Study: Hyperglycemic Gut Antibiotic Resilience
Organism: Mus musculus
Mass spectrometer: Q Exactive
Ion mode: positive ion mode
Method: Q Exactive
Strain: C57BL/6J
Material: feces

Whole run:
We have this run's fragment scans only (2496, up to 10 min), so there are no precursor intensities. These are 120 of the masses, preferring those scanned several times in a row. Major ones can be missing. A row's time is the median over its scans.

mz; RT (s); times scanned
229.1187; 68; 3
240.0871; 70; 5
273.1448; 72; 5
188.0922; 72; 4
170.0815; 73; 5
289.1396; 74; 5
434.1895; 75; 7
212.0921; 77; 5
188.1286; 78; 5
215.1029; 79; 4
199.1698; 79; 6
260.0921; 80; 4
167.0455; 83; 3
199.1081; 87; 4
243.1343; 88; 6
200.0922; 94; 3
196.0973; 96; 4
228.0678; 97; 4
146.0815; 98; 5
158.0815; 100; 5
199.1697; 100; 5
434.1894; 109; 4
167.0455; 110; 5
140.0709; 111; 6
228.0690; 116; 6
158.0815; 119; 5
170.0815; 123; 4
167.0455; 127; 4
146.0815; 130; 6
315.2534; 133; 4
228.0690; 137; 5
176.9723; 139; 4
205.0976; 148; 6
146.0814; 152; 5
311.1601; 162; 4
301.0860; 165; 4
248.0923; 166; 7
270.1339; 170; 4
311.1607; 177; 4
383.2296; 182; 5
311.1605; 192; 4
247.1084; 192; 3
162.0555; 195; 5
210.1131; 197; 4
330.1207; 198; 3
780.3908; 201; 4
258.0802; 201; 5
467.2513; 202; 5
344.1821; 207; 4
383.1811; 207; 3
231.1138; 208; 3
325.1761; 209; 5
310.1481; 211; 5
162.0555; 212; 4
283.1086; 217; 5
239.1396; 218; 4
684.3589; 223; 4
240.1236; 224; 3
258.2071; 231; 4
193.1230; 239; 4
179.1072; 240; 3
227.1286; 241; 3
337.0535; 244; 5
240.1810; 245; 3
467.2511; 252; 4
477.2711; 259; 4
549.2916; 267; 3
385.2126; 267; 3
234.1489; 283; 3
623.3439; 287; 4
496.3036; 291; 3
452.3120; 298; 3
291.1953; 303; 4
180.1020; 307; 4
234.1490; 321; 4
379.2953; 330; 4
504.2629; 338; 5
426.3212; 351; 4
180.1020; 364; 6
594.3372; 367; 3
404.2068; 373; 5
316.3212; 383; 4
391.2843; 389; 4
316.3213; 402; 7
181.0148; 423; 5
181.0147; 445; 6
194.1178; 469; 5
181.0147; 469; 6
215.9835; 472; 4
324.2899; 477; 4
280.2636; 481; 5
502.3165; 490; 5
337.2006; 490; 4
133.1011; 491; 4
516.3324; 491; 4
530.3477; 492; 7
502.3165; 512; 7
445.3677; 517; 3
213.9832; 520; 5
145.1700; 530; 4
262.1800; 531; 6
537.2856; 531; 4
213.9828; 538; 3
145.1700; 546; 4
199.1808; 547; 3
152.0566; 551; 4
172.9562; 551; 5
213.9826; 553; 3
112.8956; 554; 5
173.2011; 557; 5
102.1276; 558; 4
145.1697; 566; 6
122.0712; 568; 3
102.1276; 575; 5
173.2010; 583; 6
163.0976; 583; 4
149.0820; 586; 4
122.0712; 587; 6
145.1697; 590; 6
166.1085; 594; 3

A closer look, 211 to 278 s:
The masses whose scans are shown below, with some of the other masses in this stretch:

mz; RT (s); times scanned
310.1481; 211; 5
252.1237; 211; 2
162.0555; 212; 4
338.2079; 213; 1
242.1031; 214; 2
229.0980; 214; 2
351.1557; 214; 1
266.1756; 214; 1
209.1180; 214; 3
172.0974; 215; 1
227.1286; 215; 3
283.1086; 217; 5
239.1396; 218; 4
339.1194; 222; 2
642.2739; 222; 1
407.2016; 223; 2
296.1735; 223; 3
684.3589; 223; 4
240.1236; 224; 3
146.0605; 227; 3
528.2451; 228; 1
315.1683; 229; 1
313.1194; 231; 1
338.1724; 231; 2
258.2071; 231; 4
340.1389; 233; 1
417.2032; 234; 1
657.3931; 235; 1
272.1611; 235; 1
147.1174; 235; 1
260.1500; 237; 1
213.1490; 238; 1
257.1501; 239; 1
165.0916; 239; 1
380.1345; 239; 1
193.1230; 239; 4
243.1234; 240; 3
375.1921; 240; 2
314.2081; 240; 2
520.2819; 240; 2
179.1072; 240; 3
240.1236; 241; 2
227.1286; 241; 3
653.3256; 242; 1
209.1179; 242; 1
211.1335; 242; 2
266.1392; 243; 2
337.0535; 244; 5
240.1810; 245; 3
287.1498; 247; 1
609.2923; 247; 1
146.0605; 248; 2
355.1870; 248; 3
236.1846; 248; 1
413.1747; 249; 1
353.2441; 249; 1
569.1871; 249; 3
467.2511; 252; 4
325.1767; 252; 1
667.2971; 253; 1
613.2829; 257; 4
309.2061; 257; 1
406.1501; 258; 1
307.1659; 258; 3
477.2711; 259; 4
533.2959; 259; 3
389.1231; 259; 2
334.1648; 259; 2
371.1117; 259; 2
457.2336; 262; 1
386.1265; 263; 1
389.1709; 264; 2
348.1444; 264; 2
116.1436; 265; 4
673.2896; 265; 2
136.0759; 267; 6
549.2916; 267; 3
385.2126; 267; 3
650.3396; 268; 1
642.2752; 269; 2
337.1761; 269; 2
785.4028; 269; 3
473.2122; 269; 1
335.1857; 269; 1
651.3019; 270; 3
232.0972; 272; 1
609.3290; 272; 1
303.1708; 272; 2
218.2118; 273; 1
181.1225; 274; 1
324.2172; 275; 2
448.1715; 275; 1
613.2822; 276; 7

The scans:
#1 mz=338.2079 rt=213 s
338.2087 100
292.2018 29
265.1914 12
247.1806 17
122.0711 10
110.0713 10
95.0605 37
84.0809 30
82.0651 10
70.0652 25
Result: Best formula C17H27N3O4 as [M+H]+; not identified further.
Annotated peaks:
  338.2087 C17H28N3O4+ (precursor)
  292.2018 C16H26N3O2+ (CH2O2 lost)
  265.1914 C15H25N2O2+ (C2H3NO2 lost)
  247.1806 C15H23N2O+ (C2H5NO3 lost)
  122.0711 C6H8N3+
  110.0713 C5H8N3+
  95.0605 C5H7N2+
  84.0809 C5H10N+
  82.0651 C5H8N+
  70.0652 C4H8N+

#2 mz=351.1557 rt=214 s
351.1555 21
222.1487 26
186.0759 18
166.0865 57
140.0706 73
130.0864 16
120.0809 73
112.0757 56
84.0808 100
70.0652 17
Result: Ion formula probably C17H23N2O6+. Estimated probability 0.71.
Structure candidates for C17H22N2O6 [M+H]+, most likely first:
  CCC(=O)NC(CCC(=O)NC(Cc1ccccc1)C(=O)O)C(=O)O (in silico) 15%
  not listed 85%
Annotated peaks:
  351.1555 C17H23N2O6+ (precursor)
  222.1487 C13H20NO2+
  186.0759 C8H12NO4+
  166.0865 C9H12NO2+
  140.0706 C7H10NO2+
  130.0864 C6H12NO2+
  120.0809 C8H10N+
  112.0757 C6H10NO+
  84.0808 C5H10N+
  70.0652 C4H8N+

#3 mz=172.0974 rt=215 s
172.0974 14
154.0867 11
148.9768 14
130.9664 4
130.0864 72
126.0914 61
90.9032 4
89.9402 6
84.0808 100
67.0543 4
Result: Ion C8H14NO3+, likely [M+H]+ of C8H13NO3; structure open. Estimated probability 0.88. Likely class: Carboxylic acids and derivatives.
Annotated peaks:
  172.0974 C8H14NO3+ (precursor)
  154.0867 C8H12NO2+ (H2O lost)
  130.0864 C6H12NO2+ (C2H2O lost)
  126.0914 C7H12NO+ (CH2O2 lost)
  84.0808 C5H10N+ (C3H4O3 lost)
  67.0543 C5H7+

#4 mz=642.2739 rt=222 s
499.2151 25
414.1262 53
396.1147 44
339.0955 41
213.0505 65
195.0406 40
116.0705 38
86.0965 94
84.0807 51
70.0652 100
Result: Small ions: 116.0705 C5H10NO2+, 86.0965 C5H12N+, 84.0807 C5H10N+, 70.0652 C4H8N+.

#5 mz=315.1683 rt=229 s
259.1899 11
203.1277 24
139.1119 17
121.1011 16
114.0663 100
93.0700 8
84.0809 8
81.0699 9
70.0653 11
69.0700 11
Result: Small ions: 139.1119 C9H15O+, 121.1011 C9H13+, 93.0700 C7H9+, 84.0809 C5H10N+, 81.0699 C6H9+, 70.0653 C4H8N+, 69.0700 C5H9+. Candidate ion formulas, none certain: C13H23N4O5+ 0.30.

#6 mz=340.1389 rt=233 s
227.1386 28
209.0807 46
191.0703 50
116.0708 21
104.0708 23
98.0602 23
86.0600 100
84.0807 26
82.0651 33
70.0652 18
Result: Ion C16H22NO7+, likely [M+H]+ of C16H21NO7; structure open. Estimated probability 0.94. Likely class: Carboxylic acids and derivatives.
Annotated peaks:
  209.0807 C11H13O4+
  191.0703 C11H11O3+
  116.0708 C5H10NO2+
  104.0708 C4H10NO2+
  98.0602 C5H8NO+
  86.0600 C4H8NO+
  84.0807 C5H10N+
  82.0651 C5H8N+
  70.0652 C4H8N+

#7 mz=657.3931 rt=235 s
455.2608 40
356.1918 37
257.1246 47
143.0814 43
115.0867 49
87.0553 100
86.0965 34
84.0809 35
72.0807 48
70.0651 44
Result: Ion formula probably C29H53N8O9+. Estimated probability 0.65.
Annotated peaks:
  455.2608 C20H35N6O6+
  143.0814 C6H11N2O2+
  115.0867 C5H11N2O+
  87.0553 C3H7N2O+
  86.0965 C5H12N+
  84.0809 C5H10N+
  72.0807 C4H10N+
  70.0651 C4H8N+

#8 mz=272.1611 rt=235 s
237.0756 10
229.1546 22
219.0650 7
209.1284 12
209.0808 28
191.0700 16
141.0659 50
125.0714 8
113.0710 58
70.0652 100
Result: Ion C12H22N3O4+, likely [M+H]+ of C12H21N3O4; structure open. Estimated probability 0.98.
Structure candidates for C12H21N3O4 [M+H]+, most likely first:
  CCC(C)C(NC(=O)C1CCCN1C(N)=O)C(=O)O (in silico) 15%
  not listed 85%
Annotated peaks:
  229.1546 C11H21N2O3+ (HNCO lost)
  209.1284 C11H17N2O2+ (CH5NO2 lost)
  141.0659 C6H9N2O2+
  125.0714 C6H9N2O+
  113.0710 C5H9N2O+
  70.0652 C4H8N+

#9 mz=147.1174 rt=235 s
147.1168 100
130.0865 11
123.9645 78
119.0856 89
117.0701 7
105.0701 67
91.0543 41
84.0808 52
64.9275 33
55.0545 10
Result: Neutral losses: C2H4 to 119.0856, C3H6 to 105.0701, C4H8 to 91.0543. Small ions: 119.0856 C9H11+, 117.0701 C9H9+, 105.0701 C8H9+, 91.0543 C7H7+, 55.0545 C4H7+.

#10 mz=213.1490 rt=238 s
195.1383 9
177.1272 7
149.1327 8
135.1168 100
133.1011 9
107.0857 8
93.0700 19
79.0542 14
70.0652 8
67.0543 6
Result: Composition C12H21O3+; not identified further. Estimated probability 1.00.
Annotated peaks:
  195.1383 C12H19O2+ (H2O lost)
  177.1272 C12H17O+ (2 H2O lost)
  149.1327 C11H17+ (CH2O2 + H2O lost)
  135.1168 C10H15+ (C2H6O3 lost)
  133.1011 C10H13+
  107.0857 C8H11+
  93.0700 C7H9+
  79.0542 C6H7+
  67.0543 C5H7+

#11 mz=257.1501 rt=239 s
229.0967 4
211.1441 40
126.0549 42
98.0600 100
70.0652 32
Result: Ion C12H21N2O4+, likely [M+H]+ of C12H20N2O4; structure open. Estimated probability 0.90. Likely class: Carboxylic acids and derivatives.
Structure candidates for C12H20N2O4 [M+H]+, most likely first:
  CCC(C)C(NC(=O)CN1CCCC1=O)C(=O)O 16%
  CCC(C)C(NC(=O)C1CCCN1C=O)C(=O)O (in silico) 12%
  not listed 72%
Annotated peaks:
  211.1441 C11H19N2O2+ (CH2O2 lost)
  126.0549 C6H8NO2+
  98.0600 C5H8NO+
  70.0652 C4H8N+

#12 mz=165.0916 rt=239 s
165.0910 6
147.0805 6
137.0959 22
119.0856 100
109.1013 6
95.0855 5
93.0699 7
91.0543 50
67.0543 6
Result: Composition C10H13O2+; not identified further. Estimated probability 1.00.
Annotated peaks:
  165.0910 C10H13O2+ (precursor)
  147.0805 C10H11O+ (H2O lost)
  137.0959 C9H13O+ (CO lost)
  119.0856 C9H11+ (CH2O2 lost)
  109.1013 C8H13+ (C2O2 lost)
  95.0855 C7H11+ (C3H2O2 lost)
  93.0699 C7H9+ (C3H4O2 lost)
  91.0543 C7H7+ (C3H6O2 lost)
  67.0543 C5H7+ (C5H6O2 lost)

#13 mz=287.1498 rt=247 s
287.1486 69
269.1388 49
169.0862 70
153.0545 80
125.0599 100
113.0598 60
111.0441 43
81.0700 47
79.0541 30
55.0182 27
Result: Composition C14H23O6+; not identified further. Estimated probability 0.98.
Annotated peaks:
  287.1486 C14H23O6+ (precursor)
  269.1388 C14H21O5+ (H2O lost)
  169.0862 C9H13O3+
  153.0545 C8H9O3+
  125.0599 C7H9O2+
  113.0598 C6H9O2+
  111.0441 C6H7O2+
  81.0700 C6H9+
  79.0541 C6H7+
  55.0182 C3H3O+

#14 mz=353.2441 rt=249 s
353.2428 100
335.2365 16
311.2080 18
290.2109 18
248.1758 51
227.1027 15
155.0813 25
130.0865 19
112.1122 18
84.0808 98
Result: Level 4: C19H32N2O4 | [M+H]+.
Annotated peaks:
  353.2428 C19H33N2O4+ (precursor)
  311.2080 C17H29NO4+•
  290.2109 C18H28NO2+ (CH5NO2 lost)
  248.1758 C16H24O2+•
  227.1027 C10H15N2O4+
  155.0813 C7H11N2O2+
  130.0865 C6H12NO2+
  112.1122 C7H14N+
  84.0808 C5H10N+

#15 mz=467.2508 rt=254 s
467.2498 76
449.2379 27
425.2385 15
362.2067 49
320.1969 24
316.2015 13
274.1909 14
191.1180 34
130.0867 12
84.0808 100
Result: Ion C22H35N4O7+, likely [M+H]+ of C22H34N4O7; structure open. Estimated probability 0.94. Likely class: Carboxylic acids and derivatives.
Annotated peaks:
  467.2498 C22H35N4O7+ (precursor)
  449.2379 C22H33N4O6+ (H2O lost)
  425.2385 C20H33N4O6+ (C2H2O lost)
  362.2067 C19H28N3O4+
  320.1969 C17H26N3O3+
  316.2015 C18H26N3O2+
  274.1909 C16H24N3O+
  191.1180 C11H15N2O+
  130.0867 C6H12NO2+
  84.0808 C5H10N+

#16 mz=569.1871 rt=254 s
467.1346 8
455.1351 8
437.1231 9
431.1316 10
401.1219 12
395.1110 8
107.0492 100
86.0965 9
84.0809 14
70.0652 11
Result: Small ions: 86.0965 C5H12N+, 84.0809 C5H10N+, 70.0652 C4H8N+.

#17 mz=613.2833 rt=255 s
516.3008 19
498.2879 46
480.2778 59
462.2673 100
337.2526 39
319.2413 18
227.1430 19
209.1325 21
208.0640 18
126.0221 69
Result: Tentatively 3-Sulfocholyltaurine, CC(CCC(=O)NCCS(=O)(=O)O)C1CCC2C3C(O)CC4CC(OS(=O)(=O)O)CCC4(C)C3CC(O)C12C or a related isomer (C26H45NO10S2, [M+NH4]+). Estimated probability 0.52. Likely class: Steroids and steroid derivatives.
Structure candidates for C26H45NO10S2 [M+NH4]+, most likely first:
  3-Sulfocholyltaurine, CC(CCC(=O)NCCS(=O)(=O)O)C1CCC2C3C(O)CC4CC(OS(=O)(=O)O)CCC4(C)C3CC(O)C12C 26%
  CC(CCC(=O)NCCS(=O)(=O)O)C1CCC2C3C(OS(=O)(=O)O)CC4CC(O)CCC4(C)C3CC(O)C12C 16%
  not listed 58%
Annotated peaks:
  516.3008 C26H46NO7S+ (H3NO3S lost)
  480.2778 C22H42NO10+
  462.2673 C22H40NO9+
  227.1430 C16H19O+
  208.0640 C7H14NO4S+
  126.0221 C2H8NO3S+

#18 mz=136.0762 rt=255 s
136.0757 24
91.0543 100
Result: Composition C8H10NO+; not identified further. A better scan would help confirm this. Estimated probability 0.98.
Annotated peaks:
  136.0757 C8H10NO+ (precursor)
  91.0543 C7H7+ (CH3NO lost)

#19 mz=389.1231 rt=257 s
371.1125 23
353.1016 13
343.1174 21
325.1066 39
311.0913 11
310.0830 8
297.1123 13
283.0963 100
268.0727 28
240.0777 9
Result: Ion C20H21O8+, likely [M+H]+ of C20H20O8; structure open. Estimated probability 0.83.
Annotated peaks:
  371.1125 C20H19O7+ (H2O lost)
  353.1016 C20H17O6+ (2 H2O lost)
  343.1174 C19H19O6+ (CH2O2 lost)
  325.1066 C19H17O5+ (CH2O2 + H2O lost)
  311.0913 C18H15O5+ (C2H6O3 lost)
  297.1123 C18H17O4+ (C2H4O4 lost)
  283.0963 C17H15O4+
  268.0727 C16H12O4+•

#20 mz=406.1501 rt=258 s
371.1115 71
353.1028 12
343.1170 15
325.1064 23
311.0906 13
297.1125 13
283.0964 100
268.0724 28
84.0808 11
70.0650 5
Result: Elutes with scan 19, and together they fit one molecule, C20H20O8, as [M+H]+ there and [M+NH4]+ here. The ion is then C20H24NO8+.
Annotated peaks:
  371.1115 C20H19O7+ (H2O + NH3 lost)
  353.1028 C20H17O6+ (2 H2O + NH3 lost)
  343.1170 C19H19O6+ (CH5NO2 lost)
  325.1064 C19H17O5+
  311.0906 C18H15O5+
  297.1125 C18H17O4+
  283.0964 C17H15O4+
  268.0724 C16H12O4+•

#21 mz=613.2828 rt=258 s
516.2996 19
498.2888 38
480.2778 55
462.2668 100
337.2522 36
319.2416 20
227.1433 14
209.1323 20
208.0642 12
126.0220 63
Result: Tentatively 3-Sulfocholyltaurine, CC(CCC(=O)NCCS(=O)(=O)O)C1CCC2C3C(O)CC4CC(OS(=O)(=O)O)CCC4(C)C3CC(O)C12C or a related isomer (C26H45NO10S2, [M+NH4]+). Estimated probability 0.52. Likely class: Steroids and steroid derivatives.
Structure candidates for C26H45NO10S2 [M+NH4]+, most likely first:
  3-Sulfocholyltaurine, CC(CCC(=O)NCCS(=O)(=O)O)C1CCC2C3C(O)CC4CC(OS(=O)(=O)O)CCC4(C)C3CC(O)C12C 26%
  CC(CCC(=O)NCCS(=O)(=O)O)C1CCC2C3C(OS(=O)(=O)O)CC4CC(O)CCC4(C)C3CC(O)C12C 16%
  not listed 58%
Annotated peaks:
  516.2996 C26H46NO7S+ (H3NO3S lost)
  498.2888 C23H48NO6S2+
  480.2778 C22H42NO10+
  227.1433 C16H19O+
  208.0642 C7H14NO4S+
  126.0220 C2H8NO3S+

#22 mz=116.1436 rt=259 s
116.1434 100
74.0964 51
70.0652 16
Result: Ion C7H18N+, likely [M+H]+ of C7H17N; structure open. Estimated probability 0.88. Likely class: Organonitrogen compounds.
Structure candidates for C7H17N [M+H]+, most likely first:
  Butylisopropylamine, CCCCNC(C)C 17%
  methanidyl(dipropyl)azanium, [CH2-][NH+](CCC)CCC 3%
  not listed 80%
Annotated peaks:
  116.1434 C7H18N+ (precursor)
  74.0964 C4H12N+ (C3H6 lost)

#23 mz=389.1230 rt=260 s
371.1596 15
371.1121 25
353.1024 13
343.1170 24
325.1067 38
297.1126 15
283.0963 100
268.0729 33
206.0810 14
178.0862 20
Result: Ion C20H21O8+, likely [M+H]+ of C20H20O8; structure open. Estimated probability 0.81.
Annotated peaks:
  371.1121 C20H19O7+ (H2O lost)
  353.1024 C20H17O6+ (2 H2O lost)
  343.1170 C19H19O6+ (CH2O2 lost)
  325.1067 C19H17O5+ (CH2O2 + H2O lost)
  297.1126 C18H17O4+ (C2H4O4 lost)
  283.0963 C17H15O4+
  268.0729 C16H12O4+•

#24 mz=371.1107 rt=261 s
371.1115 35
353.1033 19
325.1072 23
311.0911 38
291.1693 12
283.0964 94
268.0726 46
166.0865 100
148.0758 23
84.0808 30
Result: Appears at about the same time as scan 19, and together they fit one molecule, C20H20O8, as [M+H]+ there and [M+H-H2O]+ here. Going by this scan only: Small ions: 84.0808 C5H10N+.

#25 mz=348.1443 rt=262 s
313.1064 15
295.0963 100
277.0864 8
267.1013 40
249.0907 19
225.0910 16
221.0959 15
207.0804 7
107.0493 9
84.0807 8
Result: Ion C18H22NO6+, likely [M+NH4]+ of C18H18O6; structure open. Estimated probability 0.97.
Structure candidates for C18H18O6 [M+NH4]+, most likely first:
  O=C(O)CCc1ccc(O)c(-c2cc(CCC(=O)O)ccc2O)c1 9%
  2,2-bis(3-hydroxyphenyl)hexanedioic acid, O=C(O)CCCC(C(=O)O)(c1cccc(O)c1)c1cccc(O)c1 4%
  O=C(O)CCc1cccc(O)c1-c1c(O)cccc1CCC(=O)O (in silico) 3%
  not listed 84%
Annotated peaks:
  313.1064 C18H17O5+ (H2O + NH3 lost)
  295.0963 C18H15O4+ (2 H2O + NH3 lost)
  277.0864 C18H13O3+
  267.1013 C17H15O3+
  249.0907 C17H13O2+
  225.0910 C15H13O2+
  221.0959 C16H13O+
  207.0804 C15H11O+
  107.0493 C7H7O+

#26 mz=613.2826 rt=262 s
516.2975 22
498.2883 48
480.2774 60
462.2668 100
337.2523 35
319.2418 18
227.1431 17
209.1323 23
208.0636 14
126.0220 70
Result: Tentatively 3-Sulfocholyltaurine, CC(CCC(=O)NCCS(=O)(=O)O)C1CCC2C3C(O)CC4CC(OS(=O)(=O)O)CCC4(C)C3CC(O)C12C or a related isomer (C26H45NO10S2, [M+NH4]+). Estimated probability 0.52.
Structure candidates for C26H45NO10S2 [M+NH4]+, most likely first:
  3-Sulfocholyltaurine, CC(CCC(=O)NCCS(=O)(=O)O)C1CCC2C3C(O)CC4CC(OS(=O)(=O)O)CCC4(C)C3CC(O)C12C 26%
  CC(CCC(=O)NCCS(=O)(=O)O)C1CCC2C3C(OS(=O)(=O)O)CC4CC(O)CCC4(C)C3CC(O)C12C 16%
  not listed 58%
Annotated peaks:
  516.2975 C26H46NO7S+ (H3NO3S lost)
  480.2774 C22H42NO10+
  462.2668 C22H40NO9+
  227.1431 C16H19O+
  208.0636 C7H14NO4S+
  126.0220 C2H8NO3S+

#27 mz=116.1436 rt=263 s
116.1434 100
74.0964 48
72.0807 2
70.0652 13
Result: Ion C7H18N+, likely [M+H]+ of C7H17N; structure open. Estimated probability 0.89. Likely class: Organonitrogen compounds.
Structure candidates for C7H17N [M+H]+, most likely first:
  Butylisopropylamine, CCCCNC(C)C 17%
  methanidyl(dipropyl)azanium, [CH2-][NH+](CCC)CCC 3%
  not listed 80%
Annotated peaks:
  116.1434 C7H18N+ (precursor)
  74.0964 C4H12N+ (C3H6 lost)
  72.0807 C4H10N+ (C3H8 lost)

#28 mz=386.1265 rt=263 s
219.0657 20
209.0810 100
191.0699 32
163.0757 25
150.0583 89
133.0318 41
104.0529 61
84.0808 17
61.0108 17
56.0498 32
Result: Ion C17H24NO7S+, likely [M+H]+ of C17H23NO7S; structure open. Estimated probability 0.95. Likely class: Carboxylic acids and derivatives.
Annotated peaks:
  219.0657 C12H11O4+
  209.0810 C11H13O4+
  191.0699 C11H11O3+
  163.0757 C10H11O2+
  150.0583 C5H12NO2S+
  133.0318 C5H9O2S+
  104.0529 C4H10NS+
  84.0808 C5H10N+
  61.0108 C2H5S+
  56.0498 C3H6N+

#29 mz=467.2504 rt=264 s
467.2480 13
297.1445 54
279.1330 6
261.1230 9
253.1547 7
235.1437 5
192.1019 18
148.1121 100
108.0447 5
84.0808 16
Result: Ion formula probably C22H35N4O7+. Estimated probability 0.74. Likely class: Carboxylic acids and derivatives.
Annotated peaks:
  467.2480 C22H35N4O7+ (precursor)
  297.1445 C14H21N2O5+
  279.1330 C14H19N2O4+
  261.1230 C14H17N2O3+
  253.1547 C13H21N2O3+
  235.1437 C13H19N2O2+
  192.1019 C11H14NO2+
  148.1121 C10H14N+
  108.0447 C6H6NO+
  84.0808 C5H10N+

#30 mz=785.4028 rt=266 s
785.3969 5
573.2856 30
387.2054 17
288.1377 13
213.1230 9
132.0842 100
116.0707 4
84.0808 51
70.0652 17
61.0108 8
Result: Ion C38H57N8O8S+, likely [M+H]+ of C38H56N8O8S; structure open. Estimated probability 0.79.
Structure candidates for C38H56N8O8S [M+H]+, most likely first:
  CSCCC(C(=O)NC(CCC(N)=O)C(=O)NC(C(=O)NC(Cc1c[nH]c2ccccc12)C(=O)N1CCCC1C(=O)N1CCCC1C(=O)O)C(C)C)N(C)C (in silico) 10%
  not listed 90%
Annotated peaks:
  785.3969 C38H57N8O8S+ (precursor)
  132.0842 C6H14NS+
  116.0707 C5H10NO2+
  84.0808 C5H10N+
  70.0652 C4H8N+
  61.0108 C2H5S+

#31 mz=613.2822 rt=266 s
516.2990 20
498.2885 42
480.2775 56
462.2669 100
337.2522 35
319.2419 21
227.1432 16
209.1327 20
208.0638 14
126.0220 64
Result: Tentatively 3-Sulfocholyltaurine, CC(CCC(=O)NCCS(=O)(=O)O)C1CCC2C3C(O)CC4CC(OS(=O)(=O)O)CCC4(C)C3CC(O)C12C or a related isomer (C26H45NO10S2, [M+NH4]+). Estimated probability 0.52. Likely class: Steroids and steroid derivatives.
Structure candidates for C26H45NO10S2 [M+NH4]+, most likely first:
  3-Sulfocholyltaurine, CC(CCC(=O)NCCS(=O)(=O)O)C1CCC2C3C(O)CC4CC(OS(=O)(=O)O)CCC4(C)C3CC(O)C12C 26%
  CC(CCC(=O)NCCS(=O)(=O)O)C1CCC2C3C(OS(=O)(=O)O)CC4CC(O)CCC4(C)C3CC(O)C12C 16%
  not listed 58%
Annotated peaks:
  516.2990 C26H46NO7S+ (H3NO3S lost)
  480.2775 C22H42NO10+
  462.2669 C22H40NO9+
  227.1432 C16H19O+
  208.0638 C7H14NO4S+
  126.0220 C2H8NO3S+

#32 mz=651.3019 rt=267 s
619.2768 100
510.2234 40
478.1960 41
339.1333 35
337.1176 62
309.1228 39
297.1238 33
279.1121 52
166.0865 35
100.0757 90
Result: Ion C34H43N4O9+, likely [M+H]+ of C34H42N4O9; structure open. A better scan would help confirm this. Estimated probability 0.75.
Annotated peaks:
  619.2768 C33H39N4O8+ (CH4O lost)
  510.2234 C27H32N3O7+
  478.1960 C26H28N3O6+
  339.1333 C19H19N2O4+
  337.1176 C19H17N2O4+
  309.1228 C18H17N2O3+
  297.1238 C17H17N2O3+
  279.1121 C17H15N2O2+
  166.0865 C9H12NO2+
  100.0757 C5H10NO+

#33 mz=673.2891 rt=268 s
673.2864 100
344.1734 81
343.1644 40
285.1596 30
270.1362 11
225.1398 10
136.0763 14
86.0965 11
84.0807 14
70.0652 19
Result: Ion formula probably C34H42N4NaO9+. Another ion of the same compound would help confirm this. Estimated probability 0.51.
Annotated peaks:
  673.2864 C34H42N4NaO9+ (precursor)
  344.1734 C20H23N3NaO+
  270.1362 C16H18N2O2+•
  225.1398 C15H17N2+
  136.0763 C8H10NO+
  86.0965 C5H12N+
  84.0807 C5H10N+
  70.0652 C4H8N+

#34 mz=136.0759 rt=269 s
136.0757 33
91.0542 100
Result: Composition C8H10NO+; not identified further. A better scan would help confirm this. Estimated probability 0.96.
Annotated peaks:
  136.0757 C8H10NO+ (precursor)
  91.0542 C7H7+ (CH3NO lost)

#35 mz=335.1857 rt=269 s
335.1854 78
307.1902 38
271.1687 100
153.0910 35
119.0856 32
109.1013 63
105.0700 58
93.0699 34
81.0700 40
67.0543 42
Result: The ion is best explained as C19H27O5+.
Annotated peaks:
  335.1854 C19H27O5+ (precursor)
  307.1902 C18H27O4+ (CO lost)
  271.1687 C18H23O2+ (CH2O2 + H2O lost)
  153.0910 C9H13O2+
  119.0856 C9H11+
  109.1013 C8H13+
  105.0700 C8H9+
  93.0699 C7H9+
  81.0700 C6H9+
  67.0543 C5H7+

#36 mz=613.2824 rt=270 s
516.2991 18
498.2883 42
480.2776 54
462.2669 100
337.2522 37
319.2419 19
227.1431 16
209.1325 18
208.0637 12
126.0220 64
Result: Tentatively 3-Sulfocholyltaurine, CC(CCC(=O)NCCS(=O)(=O)O)C1CCC2C3C(O)CC4CC(OS(=O)(=O)O)CCC4(C)C3CC(O)C12C or a related isomer (C26H45NO10S2, [M+NH4]+). Estimated probability 0.52. Likely class: Steroids and steroid derivatives.
Structure candidates for C26H45NO10S2 [M+NH4]+, most likely first:
  3-Sulfocholyltaurine, CC(CCC(=O)NCCS(=O)(=O)O)C1CCC2C3C(O)CC4CC(OS(=O)(=O)O)CCC4(C)C3CC(O)C12C 26%
  CC(CCC(=O)NCCS(=O)(=O)O)C1CCC2C3C(OS(=O)(=O)O)CC4CC(O)CCC4(C)C3CC(O)C12C 16%
  not listed 58%
Annotated peaks:
  516.2991 C26H46NO7S+ (H3NO3S lost)
  480.2776 C22H42NO10+
  462.2669 C22H40NO9+
  227.1431 C16H19O+
  208.0637 C7H14NO4S+
  126.0220 C2H8NO3S+

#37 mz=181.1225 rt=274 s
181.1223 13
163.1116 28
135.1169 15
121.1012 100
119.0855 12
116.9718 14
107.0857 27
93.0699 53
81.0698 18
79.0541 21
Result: Ion C11H17O2+, likely [M+H]+ of C11H16O2; structure open. Estimated probability 0.87.
Annotated peaks:
  181.1223 C11H17O2+ (precursor)
  163.1116 C11H15O+ (H2O lost)
  135.1169 C10H15+ (CH2O2 lost)
  121.1012 C9H13+ (C2H4O2 lost)
  119.0855 C9H11+ (C2H6O2 lost)
  107.0857 C8H11+ (C3H6O2 lost)
  93.0699 C7H9+ (C4H8O2 lost)
  81.0698 C6H9+
  79.0541 C6H7+

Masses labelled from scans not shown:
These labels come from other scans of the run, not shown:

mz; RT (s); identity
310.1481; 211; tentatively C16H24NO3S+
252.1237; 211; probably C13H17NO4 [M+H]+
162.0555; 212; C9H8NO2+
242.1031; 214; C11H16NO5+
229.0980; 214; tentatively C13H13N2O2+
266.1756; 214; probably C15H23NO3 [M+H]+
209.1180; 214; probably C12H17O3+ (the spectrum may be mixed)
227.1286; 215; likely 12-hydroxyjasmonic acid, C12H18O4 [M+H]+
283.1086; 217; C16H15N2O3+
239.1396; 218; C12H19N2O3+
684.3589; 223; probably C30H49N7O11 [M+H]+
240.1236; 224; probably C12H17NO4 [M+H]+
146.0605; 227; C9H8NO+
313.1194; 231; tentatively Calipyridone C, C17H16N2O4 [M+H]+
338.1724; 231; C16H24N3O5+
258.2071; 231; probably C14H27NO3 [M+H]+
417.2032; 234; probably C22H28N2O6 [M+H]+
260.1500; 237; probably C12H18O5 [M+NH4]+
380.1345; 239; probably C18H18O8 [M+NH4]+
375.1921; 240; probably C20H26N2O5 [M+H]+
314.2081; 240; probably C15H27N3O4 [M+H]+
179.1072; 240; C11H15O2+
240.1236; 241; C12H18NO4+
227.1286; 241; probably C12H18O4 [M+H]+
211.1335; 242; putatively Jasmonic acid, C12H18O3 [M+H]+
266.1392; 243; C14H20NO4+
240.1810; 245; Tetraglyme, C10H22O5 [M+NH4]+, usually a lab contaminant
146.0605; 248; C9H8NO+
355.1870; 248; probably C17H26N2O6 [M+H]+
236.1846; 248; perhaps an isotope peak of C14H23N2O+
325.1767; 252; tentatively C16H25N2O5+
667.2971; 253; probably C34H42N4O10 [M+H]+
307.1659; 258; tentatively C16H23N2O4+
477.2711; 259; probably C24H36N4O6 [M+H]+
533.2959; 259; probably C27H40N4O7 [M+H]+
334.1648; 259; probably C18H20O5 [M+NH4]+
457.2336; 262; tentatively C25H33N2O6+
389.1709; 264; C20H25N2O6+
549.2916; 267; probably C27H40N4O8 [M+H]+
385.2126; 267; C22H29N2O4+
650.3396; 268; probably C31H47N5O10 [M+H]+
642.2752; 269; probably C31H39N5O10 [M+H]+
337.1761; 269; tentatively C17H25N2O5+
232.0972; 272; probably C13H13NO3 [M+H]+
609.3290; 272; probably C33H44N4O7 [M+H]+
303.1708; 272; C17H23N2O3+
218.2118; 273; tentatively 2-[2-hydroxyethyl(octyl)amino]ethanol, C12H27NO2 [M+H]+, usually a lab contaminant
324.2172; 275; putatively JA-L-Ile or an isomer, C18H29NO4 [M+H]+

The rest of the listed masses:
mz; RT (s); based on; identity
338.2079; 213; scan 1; probably C17H27N3O4 [M+H]+
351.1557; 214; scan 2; tentatively C17H23N2O6+
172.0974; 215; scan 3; probably C8H13NO3 [M+H]+
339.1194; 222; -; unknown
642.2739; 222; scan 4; unknown
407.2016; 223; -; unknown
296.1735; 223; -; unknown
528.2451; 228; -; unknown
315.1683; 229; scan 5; unknown
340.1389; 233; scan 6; probably C16H21NO7 [M+H]+
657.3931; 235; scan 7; tentatively C29H53N8O9+
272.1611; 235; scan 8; probably C12H21N3O4 [M+H]+
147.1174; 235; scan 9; unknown
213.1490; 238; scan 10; C12H21O3+
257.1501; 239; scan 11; probably C12H20N2O4 [M+H]+
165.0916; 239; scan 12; C10H13O2+
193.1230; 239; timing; probably [M+H-H2O]+ of the molecule that gives 211.1335 (putatively Jasmonic acid)
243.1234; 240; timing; probably [M+H]+ of the molecule that gives 260.1500 (C12H18O5)
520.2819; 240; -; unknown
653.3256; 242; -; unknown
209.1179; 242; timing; probably [M+H-H2O]+ of the molecule that gives 227.1286 (C12H18O4)
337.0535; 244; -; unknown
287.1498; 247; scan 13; C14H23O6+
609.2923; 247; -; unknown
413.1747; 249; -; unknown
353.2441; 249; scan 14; probably C19H32N2O4 [M+H]+
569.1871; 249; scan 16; unknown
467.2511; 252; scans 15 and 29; probably C22H34N4O7 [M+H]+
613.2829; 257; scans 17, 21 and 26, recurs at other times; tentatively 3-Sulfocholyltaurine or an isomer, C26H45NO10S2 [M+NH4]+ (perhaps background, or a peak's tail)
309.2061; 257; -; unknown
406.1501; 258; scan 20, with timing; probably [M+NH4]+ of the molecule that gives 389.1231 (C20H20O8)
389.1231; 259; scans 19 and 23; probably C20H20O8 [M+H]+
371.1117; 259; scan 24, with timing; probably [M+H-H2O]+ of the molecule that gives 389.1231 (C20H20O8)
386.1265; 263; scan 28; probably C17H23NO7S [M+H]+
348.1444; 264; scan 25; probably C18H18O6 [M+NH4]+
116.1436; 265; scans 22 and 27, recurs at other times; probably C7H17N [M+H]+ (perhaps background, or a peak's tail)
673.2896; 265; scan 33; tentatively C34H42N4NaO9+
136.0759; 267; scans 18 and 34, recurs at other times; probably C8H10NO+ (perhaps background, or a peak's tail)
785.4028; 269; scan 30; probably C38H56N8O8S [M+H]+
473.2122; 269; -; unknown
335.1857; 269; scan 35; C19H27O5+
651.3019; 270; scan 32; probably C34H42N4O9 [M+H]+
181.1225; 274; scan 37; probably C11H16O2 [M+H]+
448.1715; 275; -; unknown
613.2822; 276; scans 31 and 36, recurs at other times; tentatively 3-Sulfocholyltaurine or an isomer, C26H45NO10S2 [M+NH4]+ (perhaps background, or a peak's tail)

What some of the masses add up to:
- At 237 s, 2 masses probably come from one molecule, C12H18O5: 260.1500 [M+NH4]+ and 243.1234 [M+H]+.
- At 241 s, 2 masses probably come from one molecule, C12H18O4: 227.1286 [M+H]+ and 209.1179 [M+H-H2O]+.
- At 242 s, 2 masses probably come from one molecule, putatively Jasmonic acid (C12H18O3): 211.1335 [M+H]+ and 193.1230 [M+H-H2O]+.
- At 259 s, 3 masses probably come from one molecule, C20H20O8: 389.1231 [M+H]+, 406.1501 [M+NH4]+ and 371.1117 [M+H-H2O]+.